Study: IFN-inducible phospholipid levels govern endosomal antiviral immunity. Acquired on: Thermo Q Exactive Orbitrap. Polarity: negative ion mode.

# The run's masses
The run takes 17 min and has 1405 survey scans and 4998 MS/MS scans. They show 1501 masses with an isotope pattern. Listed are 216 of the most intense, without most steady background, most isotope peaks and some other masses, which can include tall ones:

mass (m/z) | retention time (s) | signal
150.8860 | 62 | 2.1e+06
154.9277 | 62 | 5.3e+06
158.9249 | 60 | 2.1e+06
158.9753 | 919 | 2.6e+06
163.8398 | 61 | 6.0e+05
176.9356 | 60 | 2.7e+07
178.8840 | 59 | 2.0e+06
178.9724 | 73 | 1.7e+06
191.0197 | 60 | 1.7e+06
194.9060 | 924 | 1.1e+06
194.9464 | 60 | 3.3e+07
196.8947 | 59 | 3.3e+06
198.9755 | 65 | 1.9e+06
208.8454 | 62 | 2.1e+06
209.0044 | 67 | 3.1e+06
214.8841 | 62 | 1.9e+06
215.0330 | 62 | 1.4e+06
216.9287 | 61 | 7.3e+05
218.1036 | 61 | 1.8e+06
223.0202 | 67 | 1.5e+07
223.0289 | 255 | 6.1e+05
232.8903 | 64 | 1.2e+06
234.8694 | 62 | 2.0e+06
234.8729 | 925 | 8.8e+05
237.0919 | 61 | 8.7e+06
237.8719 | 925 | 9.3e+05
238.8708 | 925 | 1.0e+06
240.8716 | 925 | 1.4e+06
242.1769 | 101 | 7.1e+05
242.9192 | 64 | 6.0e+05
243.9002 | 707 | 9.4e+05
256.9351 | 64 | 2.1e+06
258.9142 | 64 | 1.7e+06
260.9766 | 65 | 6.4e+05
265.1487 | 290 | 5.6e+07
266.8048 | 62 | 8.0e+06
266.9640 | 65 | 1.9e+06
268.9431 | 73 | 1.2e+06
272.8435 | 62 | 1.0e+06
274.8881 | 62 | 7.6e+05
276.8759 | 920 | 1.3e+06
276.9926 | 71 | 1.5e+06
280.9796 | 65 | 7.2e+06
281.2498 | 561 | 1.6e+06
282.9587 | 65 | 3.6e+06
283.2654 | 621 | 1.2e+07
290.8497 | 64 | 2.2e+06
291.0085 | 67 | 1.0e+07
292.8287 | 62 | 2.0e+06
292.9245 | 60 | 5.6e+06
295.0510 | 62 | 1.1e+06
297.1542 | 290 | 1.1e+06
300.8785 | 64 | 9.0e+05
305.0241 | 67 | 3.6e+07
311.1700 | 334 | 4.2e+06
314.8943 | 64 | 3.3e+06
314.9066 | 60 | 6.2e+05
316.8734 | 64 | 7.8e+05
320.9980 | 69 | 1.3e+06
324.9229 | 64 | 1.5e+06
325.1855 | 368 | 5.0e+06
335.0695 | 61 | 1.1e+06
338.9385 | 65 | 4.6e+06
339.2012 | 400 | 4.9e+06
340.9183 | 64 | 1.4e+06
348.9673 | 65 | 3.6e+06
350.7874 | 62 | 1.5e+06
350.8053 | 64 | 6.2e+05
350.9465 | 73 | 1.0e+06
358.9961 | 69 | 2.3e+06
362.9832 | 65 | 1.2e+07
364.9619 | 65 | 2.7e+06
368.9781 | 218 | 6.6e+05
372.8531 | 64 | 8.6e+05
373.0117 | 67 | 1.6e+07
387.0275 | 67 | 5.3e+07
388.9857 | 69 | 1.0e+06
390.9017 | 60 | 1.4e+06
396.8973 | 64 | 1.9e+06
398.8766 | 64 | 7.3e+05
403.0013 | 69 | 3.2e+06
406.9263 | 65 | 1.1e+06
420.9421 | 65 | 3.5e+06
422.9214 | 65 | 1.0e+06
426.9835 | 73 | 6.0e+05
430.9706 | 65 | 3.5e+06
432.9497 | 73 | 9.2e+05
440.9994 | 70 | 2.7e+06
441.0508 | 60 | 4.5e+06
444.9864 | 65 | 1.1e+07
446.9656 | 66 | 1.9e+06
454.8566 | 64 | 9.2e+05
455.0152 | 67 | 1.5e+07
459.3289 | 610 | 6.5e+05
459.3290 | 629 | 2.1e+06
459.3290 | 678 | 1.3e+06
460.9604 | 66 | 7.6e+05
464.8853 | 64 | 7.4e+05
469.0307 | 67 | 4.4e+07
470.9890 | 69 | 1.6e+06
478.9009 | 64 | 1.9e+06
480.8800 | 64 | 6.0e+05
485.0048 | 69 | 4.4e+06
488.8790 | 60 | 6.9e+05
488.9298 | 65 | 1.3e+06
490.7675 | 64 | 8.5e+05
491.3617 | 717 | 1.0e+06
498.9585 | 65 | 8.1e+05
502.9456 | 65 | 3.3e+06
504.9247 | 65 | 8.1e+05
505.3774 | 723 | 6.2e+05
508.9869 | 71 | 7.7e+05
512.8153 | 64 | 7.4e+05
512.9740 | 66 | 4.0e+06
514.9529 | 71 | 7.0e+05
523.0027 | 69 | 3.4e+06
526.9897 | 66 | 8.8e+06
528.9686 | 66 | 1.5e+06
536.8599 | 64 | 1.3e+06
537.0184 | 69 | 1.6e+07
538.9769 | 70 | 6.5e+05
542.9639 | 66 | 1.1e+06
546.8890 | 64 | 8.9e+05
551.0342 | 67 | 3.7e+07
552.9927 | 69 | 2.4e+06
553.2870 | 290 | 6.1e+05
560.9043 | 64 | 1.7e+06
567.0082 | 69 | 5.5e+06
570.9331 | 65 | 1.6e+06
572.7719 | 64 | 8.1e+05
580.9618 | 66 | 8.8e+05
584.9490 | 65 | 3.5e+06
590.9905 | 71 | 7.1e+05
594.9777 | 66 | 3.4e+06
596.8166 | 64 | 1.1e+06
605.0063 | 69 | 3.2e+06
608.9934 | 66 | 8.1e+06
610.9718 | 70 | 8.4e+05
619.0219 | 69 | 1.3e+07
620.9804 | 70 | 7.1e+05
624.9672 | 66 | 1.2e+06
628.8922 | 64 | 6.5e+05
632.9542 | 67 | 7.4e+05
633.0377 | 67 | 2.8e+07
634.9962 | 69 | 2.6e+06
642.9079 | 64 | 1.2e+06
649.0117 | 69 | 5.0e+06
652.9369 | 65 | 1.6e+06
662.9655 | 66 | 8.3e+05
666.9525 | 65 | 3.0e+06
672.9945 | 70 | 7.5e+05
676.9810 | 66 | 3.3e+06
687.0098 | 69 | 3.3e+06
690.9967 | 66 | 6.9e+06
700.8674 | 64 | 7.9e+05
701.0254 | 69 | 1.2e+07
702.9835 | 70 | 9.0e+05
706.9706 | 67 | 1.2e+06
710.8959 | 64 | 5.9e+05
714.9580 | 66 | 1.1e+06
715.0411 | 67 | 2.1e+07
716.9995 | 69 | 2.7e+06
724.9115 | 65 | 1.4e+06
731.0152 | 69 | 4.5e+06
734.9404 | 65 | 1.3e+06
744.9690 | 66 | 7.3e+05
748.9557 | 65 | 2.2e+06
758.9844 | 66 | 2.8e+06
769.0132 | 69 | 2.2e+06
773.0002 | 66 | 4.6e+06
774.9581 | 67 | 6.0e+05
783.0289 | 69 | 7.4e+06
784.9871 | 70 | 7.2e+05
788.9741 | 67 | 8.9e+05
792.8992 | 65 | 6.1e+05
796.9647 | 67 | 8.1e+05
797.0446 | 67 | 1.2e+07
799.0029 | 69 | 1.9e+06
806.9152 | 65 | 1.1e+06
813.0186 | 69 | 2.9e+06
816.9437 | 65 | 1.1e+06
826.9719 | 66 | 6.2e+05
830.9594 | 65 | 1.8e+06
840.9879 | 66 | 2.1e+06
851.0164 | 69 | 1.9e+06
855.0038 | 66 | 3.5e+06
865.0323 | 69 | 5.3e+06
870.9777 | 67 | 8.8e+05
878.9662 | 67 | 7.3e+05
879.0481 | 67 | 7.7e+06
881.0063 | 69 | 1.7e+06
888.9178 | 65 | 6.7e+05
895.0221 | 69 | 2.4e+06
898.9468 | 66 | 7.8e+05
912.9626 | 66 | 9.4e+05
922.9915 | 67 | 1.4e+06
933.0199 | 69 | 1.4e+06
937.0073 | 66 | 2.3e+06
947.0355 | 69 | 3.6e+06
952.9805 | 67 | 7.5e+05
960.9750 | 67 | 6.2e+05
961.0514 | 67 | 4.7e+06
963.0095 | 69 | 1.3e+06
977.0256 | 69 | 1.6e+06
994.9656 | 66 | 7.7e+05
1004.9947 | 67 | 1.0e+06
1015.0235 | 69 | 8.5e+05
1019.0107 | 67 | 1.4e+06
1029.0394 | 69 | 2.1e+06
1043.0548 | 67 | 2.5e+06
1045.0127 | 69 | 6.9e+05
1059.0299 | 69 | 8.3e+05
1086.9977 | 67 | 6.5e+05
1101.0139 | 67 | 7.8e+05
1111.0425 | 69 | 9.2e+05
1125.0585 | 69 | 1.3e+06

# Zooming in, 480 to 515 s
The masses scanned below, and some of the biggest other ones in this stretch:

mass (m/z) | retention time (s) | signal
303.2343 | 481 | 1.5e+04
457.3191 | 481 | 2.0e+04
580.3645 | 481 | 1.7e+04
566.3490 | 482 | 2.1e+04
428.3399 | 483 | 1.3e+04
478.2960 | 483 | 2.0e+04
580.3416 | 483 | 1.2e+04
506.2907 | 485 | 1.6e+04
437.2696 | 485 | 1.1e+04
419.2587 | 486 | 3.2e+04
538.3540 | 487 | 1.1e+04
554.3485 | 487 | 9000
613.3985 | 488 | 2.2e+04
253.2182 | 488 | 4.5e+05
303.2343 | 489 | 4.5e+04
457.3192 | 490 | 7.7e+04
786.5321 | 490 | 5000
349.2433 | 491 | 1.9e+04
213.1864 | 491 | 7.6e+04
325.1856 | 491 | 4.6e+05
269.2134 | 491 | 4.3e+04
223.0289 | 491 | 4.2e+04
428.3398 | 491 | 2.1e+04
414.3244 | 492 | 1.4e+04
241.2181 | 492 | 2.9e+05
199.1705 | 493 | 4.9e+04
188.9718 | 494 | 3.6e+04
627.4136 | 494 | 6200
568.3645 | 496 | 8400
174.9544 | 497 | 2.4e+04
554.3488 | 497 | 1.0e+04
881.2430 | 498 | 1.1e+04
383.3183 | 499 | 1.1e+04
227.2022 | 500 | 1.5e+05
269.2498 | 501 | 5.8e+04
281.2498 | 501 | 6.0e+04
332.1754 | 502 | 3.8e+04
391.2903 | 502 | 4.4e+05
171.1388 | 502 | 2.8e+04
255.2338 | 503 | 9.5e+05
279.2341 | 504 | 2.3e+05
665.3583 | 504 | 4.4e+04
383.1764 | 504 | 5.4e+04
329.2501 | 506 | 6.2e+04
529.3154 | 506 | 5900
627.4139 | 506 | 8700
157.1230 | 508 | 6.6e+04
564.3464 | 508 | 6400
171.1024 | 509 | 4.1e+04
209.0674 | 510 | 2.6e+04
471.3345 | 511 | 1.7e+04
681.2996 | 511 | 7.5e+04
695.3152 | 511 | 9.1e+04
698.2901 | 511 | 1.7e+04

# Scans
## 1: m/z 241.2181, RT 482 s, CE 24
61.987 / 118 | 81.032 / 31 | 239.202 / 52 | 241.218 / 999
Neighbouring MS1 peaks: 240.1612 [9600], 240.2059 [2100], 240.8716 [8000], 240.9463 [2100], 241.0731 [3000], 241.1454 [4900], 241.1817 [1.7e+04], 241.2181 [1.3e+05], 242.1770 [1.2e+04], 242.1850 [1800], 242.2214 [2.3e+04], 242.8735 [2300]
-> Ion formula probably C15H29O2-.

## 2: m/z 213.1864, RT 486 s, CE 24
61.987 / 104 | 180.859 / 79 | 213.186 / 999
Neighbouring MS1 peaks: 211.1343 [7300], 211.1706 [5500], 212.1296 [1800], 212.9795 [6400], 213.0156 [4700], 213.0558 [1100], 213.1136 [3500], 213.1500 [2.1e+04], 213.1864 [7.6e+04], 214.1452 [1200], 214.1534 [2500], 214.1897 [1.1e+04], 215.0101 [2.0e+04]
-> Ion formula probably C13H25O2-. A better scan would help confirm this.

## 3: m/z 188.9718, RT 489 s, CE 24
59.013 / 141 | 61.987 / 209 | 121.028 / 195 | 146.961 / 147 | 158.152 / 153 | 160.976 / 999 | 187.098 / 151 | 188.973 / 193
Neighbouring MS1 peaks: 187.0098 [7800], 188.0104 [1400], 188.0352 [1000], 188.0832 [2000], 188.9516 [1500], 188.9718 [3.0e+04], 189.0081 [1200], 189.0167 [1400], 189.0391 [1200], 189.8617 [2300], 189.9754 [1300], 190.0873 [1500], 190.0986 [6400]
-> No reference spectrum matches. No confident formula. Precursor loses CO to 160.976, C2H2O to 146.961.

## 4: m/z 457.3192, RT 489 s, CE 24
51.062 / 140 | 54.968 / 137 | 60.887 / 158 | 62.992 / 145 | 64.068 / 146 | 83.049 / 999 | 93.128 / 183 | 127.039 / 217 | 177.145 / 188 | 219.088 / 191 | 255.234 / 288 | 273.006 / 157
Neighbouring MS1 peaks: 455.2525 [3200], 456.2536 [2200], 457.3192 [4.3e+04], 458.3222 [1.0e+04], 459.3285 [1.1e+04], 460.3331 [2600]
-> Ion formula probably C25H45O7-.
Fragment ions: 83.049 = C5H7O- | 127.039 = C6H7O3- | 219.088 = C9H15O6- | 255.234 = C16H31O2-

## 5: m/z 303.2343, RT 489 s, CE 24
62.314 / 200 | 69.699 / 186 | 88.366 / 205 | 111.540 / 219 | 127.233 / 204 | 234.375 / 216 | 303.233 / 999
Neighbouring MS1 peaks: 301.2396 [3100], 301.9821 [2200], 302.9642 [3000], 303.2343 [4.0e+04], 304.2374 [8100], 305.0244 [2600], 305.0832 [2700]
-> The ion is C20H31O2-. A better scan would help confirm this. Much of the strong signal is not assigned to this ion.

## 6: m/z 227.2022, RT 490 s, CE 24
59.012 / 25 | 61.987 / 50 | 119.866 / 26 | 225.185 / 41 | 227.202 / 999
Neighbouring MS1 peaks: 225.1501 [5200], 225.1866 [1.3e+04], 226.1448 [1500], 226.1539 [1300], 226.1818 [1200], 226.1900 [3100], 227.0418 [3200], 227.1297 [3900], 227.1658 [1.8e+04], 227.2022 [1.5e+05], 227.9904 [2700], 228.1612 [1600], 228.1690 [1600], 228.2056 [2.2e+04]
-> The ion is C14H27O2-. A better scan would help confirm this.

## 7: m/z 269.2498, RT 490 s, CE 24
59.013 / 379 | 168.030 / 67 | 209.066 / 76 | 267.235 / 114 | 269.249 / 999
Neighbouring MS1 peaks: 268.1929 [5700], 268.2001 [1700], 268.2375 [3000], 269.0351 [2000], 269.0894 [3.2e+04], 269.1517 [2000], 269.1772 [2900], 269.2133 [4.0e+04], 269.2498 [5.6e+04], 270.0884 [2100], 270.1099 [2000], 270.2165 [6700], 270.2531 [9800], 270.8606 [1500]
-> C17H33O2-; most likely C17H34O2 as [M-H]-. No structure assigned. (p = 0.95). Likely class: Fatty Acyls.
Candidates for C17H34O2 [M-H]-, with the chance of each: 17-hydroxyheptadecanal, O=CCCCCCCCCCCCCCCCCO (0.14) | heptadec-4-ene-1,2-diol, CCCCCCCCCCCCC=CCC(O)CO (0.07) | 17-hydroxyheptadecan-2-one, CC(=O)CCCCCCCCCCCCCCCO (0.04) | other (0.75)
Fragment ions: 59.013 = C2H3O2- | 269.249 = C17H33O2- precursor

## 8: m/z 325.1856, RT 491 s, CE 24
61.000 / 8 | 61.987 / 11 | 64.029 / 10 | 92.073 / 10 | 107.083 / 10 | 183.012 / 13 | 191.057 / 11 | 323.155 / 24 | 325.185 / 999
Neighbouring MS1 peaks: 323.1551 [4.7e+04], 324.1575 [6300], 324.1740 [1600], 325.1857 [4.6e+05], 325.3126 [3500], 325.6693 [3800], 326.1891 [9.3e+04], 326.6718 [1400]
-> Ion formula probably C18H29O3S-. A better scan would help confirm this.

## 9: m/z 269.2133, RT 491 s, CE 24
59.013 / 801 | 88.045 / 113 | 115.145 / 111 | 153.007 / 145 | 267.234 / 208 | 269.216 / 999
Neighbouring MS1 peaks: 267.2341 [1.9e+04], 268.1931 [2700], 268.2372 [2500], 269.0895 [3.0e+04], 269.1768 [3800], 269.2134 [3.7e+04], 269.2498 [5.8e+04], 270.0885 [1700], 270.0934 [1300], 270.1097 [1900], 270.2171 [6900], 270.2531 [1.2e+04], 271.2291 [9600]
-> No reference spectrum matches. Candidate ion formulas, none certain: C16H29O3- 0.33. The spectrum may be mixed.

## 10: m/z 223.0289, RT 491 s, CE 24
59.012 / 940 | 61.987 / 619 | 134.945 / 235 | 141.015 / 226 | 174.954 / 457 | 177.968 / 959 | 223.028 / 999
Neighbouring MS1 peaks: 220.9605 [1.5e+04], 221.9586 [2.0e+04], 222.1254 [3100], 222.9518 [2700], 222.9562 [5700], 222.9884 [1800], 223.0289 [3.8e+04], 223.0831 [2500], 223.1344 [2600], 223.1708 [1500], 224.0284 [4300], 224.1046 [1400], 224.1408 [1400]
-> Reads as inorganic or metal-containing ion. (p = 0.80)

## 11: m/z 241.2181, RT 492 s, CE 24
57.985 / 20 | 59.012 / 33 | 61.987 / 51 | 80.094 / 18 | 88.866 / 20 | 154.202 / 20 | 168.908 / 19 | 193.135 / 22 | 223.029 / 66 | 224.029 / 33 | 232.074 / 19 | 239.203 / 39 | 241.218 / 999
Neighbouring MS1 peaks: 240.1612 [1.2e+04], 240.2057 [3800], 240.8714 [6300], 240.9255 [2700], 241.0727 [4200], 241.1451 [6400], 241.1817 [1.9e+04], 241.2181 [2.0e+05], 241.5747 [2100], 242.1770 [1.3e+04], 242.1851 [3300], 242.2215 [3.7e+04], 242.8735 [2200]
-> Ion formula probably C15H29O2-. A better scan would help confirm this.

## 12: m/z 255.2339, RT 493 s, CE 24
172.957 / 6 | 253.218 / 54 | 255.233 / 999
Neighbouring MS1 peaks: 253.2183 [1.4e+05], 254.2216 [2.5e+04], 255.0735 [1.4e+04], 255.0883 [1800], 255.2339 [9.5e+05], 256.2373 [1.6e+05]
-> Ion formula probably C16H31O2-. A better scan would help confirm this.

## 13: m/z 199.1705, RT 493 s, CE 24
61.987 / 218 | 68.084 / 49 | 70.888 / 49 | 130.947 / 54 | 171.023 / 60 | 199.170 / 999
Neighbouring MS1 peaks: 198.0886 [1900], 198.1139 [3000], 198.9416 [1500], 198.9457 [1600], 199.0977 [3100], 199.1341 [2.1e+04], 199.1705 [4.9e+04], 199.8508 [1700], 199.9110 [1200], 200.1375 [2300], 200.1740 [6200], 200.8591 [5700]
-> Ion formula probably C12H23O2-.

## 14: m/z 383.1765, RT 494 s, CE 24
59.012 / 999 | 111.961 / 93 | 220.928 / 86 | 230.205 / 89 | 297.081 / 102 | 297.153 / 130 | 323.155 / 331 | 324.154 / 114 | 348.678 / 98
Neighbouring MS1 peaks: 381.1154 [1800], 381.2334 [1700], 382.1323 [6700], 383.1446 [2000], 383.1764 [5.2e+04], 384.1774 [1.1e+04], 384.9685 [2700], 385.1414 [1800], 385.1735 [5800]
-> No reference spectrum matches. Candidate ion formulas, none certain: C25H23N2O2- 0.39. Precursor loses C2H4O2 to 323.155.

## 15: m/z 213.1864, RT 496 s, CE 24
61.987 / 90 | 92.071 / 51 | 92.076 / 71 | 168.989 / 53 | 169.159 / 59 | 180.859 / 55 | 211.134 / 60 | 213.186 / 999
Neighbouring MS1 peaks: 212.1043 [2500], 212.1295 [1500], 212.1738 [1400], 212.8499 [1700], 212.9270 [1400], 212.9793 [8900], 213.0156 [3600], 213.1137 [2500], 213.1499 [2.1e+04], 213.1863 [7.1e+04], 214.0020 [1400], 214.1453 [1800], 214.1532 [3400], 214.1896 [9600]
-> Ion formula probably C13H25O2-. A better scan would help confirm this.

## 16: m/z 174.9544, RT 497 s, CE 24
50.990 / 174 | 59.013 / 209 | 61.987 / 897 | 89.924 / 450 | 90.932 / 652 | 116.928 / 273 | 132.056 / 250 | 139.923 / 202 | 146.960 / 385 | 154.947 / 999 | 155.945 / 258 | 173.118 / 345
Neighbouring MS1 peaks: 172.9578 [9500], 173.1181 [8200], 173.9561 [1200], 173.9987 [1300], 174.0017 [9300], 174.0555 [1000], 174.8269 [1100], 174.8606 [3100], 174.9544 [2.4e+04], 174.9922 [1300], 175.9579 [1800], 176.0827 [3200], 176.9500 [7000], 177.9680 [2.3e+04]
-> Reads as inorganic or metal-containing ion. (p = 0.80)

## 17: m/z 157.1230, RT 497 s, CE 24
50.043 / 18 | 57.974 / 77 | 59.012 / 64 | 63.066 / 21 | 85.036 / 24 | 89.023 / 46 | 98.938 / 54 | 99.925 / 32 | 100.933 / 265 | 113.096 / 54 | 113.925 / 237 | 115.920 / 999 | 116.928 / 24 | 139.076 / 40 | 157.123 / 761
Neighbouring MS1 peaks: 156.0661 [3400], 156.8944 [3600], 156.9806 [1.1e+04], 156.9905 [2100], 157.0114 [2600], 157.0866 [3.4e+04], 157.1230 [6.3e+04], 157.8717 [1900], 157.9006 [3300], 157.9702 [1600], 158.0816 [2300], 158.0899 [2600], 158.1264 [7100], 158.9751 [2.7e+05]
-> Ion formula probably C9H17O2-. Much of the strong signal is not assigned to this ion.

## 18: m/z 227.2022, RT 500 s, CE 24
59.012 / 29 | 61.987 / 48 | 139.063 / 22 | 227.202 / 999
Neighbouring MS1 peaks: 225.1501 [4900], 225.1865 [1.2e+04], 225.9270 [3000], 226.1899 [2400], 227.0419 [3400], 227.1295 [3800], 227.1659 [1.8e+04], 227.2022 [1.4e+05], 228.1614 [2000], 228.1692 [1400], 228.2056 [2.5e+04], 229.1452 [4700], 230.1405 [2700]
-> The ion is C14H27O2-. A better scan would help confirm this.

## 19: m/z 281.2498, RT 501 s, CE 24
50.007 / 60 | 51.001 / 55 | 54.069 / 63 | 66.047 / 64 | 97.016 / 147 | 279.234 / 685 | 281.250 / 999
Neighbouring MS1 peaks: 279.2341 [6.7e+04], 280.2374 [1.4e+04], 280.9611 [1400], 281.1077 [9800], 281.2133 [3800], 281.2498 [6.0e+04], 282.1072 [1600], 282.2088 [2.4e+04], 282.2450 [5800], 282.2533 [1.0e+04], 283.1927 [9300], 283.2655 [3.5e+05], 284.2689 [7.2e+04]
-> Ion formula probably C18H33O2-.

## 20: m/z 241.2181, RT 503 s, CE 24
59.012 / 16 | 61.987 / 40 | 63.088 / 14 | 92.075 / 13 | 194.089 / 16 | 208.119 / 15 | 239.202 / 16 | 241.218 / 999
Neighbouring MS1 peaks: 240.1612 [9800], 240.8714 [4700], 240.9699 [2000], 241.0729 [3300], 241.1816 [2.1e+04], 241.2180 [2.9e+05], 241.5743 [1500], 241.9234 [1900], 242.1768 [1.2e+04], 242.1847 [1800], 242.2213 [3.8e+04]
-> Ion formula probably C15H29O2-. A better scan would help confirm this.

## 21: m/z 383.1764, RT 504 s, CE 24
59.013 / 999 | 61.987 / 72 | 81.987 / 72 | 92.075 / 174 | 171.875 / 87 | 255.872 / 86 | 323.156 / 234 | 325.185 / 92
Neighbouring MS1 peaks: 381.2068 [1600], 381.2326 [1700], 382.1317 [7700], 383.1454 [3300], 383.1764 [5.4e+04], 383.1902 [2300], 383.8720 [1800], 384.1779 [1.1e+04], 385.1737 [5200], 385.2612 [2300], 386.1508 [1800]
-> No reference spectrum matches. No confident formula. Precursor loses C2H4O2 to 323.156.

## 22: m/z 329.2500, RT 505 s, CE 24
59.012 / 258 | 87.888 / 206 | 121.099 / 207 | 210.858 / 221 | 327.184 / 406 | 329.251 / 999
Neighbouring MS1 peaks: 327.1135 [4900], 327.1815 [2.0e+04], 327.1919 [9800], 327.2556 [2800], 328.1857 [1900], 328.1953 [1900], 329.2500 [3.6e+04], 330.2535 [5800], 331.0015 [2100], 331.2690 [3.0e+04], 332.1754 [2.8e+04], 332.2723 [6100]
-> Ion formula probably C22H33O2-. A better scan would help confirm this.

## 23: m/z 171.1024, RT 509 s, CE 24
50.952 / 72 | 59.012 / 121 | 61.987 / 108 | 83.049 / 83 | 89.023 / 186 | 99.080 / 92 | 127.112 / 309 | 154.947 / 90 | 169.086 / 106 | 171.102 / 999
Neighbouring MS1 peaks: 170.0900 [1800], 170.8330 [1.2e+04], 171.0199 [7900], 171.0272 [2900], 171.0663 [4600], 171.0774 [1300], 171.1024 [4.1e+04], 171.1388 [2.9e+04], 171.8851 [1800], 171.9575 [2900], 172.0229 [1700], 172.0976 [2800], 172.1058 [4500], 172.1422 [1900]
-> Ion formula probably C9H15O3-. The call may need more than this one scan. (p = 0.67) The spectrum may be mixed.
Fragment ions: 83.049 = C5H7O- (C4H8O2 lost) | 89.023 = C3H5O3- (C6H10 lost) | 99.080 = C6H11O- (C3H4O2 lost) | 127.112 = C8H15O- (CO2 lost) | 171.102 = C9H15O3- precursor

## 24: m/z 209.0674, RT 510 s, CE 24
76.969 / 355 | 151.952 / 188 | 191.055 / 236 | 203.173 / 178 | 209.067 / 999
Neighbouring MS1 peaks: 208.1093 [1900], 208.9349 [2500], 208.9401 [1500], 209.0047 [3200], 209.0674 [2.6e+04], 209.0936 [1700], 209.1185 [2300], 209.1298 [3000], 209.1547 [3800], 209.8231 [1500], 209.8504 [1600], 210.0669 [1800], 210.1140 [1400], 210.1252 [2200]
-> Ion formula probably C7H13O7-. A better scan would help confirm this.

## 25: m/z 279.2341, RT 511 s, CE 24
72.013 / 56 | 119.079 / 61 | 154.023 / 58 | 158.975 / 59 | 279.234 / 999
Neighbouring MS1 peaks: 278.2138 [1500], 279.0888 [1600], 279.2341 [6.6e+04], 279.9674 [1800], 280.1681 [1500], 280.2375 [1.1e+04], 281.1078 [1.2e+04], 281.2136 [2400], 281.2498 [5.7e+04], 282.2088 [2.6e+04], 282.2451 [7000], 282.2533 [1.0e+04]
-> The ion is C18H31O2-. A better scan would help confirm this.

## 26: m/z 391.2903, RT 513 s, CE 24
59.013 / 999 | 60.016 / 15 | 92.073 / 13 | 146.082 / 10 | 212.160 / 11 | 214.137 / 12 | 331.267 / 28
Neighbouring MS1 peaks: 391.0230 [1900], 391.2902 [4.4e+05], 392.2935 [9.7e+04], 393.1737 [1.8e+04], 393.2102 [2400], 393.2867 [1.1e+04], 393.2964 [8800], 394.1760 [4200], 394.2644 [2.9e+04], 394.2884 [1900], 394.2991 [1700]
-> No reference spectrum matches. Candidate ion formulas, none certain: C21H43O4S- 0.17.

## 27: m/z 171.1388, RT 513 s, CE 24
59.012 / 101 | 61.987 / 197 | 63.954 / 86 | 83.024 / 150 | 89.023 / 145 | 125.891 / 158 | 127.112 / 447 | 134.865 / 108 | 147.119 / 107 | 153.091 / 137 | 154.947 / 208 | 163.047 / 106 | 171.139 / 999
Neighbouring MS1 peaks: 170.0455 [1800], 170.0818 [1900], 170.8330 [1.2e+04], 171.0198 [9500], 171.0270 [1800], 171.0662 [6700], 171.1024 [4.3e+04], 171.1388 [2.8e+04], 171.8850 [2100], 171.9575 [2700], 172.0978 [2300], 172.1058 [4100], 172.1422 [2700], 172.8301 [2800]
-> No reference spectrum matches. No confident formula. The spectrum may be mixed.

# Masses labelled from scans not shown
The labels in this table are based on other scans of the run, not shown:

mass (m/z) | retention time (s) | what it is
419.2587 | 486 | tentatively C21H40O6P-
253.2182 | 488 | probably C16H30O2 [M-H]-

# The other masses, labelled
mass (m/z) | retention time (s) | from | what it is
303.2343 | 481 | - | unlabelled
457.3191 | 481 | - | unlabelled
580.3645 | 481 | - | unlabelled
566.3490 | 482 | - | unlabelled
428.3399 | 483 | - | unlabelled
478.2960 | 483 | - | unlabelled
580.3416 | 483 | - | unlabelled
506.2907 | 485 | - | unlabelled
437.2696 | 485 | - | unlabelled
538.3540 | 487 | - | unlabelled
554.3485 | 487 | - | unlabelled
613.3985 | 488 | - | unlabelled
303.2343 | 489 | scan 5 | probably C20H31O2- (the spectrum may be mixed)
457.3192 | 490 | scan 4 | tentatively C25H45O7-
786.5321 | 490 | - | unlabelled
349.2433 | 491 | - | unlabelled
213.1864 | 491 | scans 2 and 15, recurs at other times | tentatively C13H25O2- (perhaps background, or a peak's tail)
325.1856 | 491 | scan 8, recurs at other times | tentatively C18H29O3S- (perhaps background, or a peak's tail)
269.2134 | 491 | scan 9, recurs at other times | unlabelled (perhaps background, or a peak's tail)
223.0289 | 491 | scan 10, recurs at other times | probably an inorganic or metal-containing ion (perhaps background, or a peak's tail)
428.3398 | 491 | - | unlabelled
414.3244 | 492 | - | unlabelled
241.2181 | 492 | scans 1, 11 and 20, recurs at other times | tentatively C15H29O2- (perhaps background, or a peak's tail)
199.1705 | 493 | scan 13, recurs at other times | tentatively C12H23O2- (perhaps background, or a peak's tail)
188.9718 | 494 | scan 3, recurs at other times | unlabelled (perhaps background, or a peak's tail)
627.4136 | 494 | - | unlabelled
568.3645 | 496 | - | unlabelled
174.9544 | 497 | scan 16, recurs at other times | probably an inorganic or metal-containing ion (perhaps background, or a peak's tail)
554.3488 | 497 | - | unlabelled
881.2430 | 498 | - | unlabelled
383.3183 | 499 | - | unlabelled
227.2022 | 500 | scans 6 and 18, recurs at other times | probably C14H27O2- (perhaps background, or a peak's tail)
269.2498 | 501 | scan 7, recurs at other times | probably C17H34O2 [M-H]- (perhaps background, or a peak's tail)
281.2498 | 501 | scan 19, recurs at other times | tentatively C18H33O2- (perhaps background, or a peak's tail)
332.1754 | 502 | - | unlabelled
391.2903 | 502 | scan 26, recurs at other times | unlabelled (perhaps background, or a peak's tail)
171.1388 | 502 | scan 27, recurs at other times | unlabelled (perhaps background, or a peak's tail)
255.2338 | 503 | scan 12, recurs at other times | tentatively C16H31O2- (perhaps background, or a peak's tail)
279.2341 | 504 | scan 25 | probably C18H31O2-
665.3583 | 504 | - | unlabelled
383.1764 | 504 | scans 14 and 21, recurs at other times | unlabelled (perhaps background, or a peak's tail)
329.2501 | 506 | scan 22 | tentatively C22H33O2-
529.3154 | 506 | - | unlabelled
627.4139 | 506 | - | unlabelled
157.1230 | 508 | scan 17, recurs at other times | tentatively C9H17O2- (the spectrum may be mixed) (perhaps background, or a peak's tail)
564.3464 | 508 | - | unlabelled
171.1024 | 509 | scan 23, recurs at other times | tentatively C9H15O3- (the spectrum may be mixed) (perhaps background, or a peak's tail)
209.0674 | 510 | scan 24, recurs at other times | tentatively C7H13O7- (perhaps background, or a peak's tail)
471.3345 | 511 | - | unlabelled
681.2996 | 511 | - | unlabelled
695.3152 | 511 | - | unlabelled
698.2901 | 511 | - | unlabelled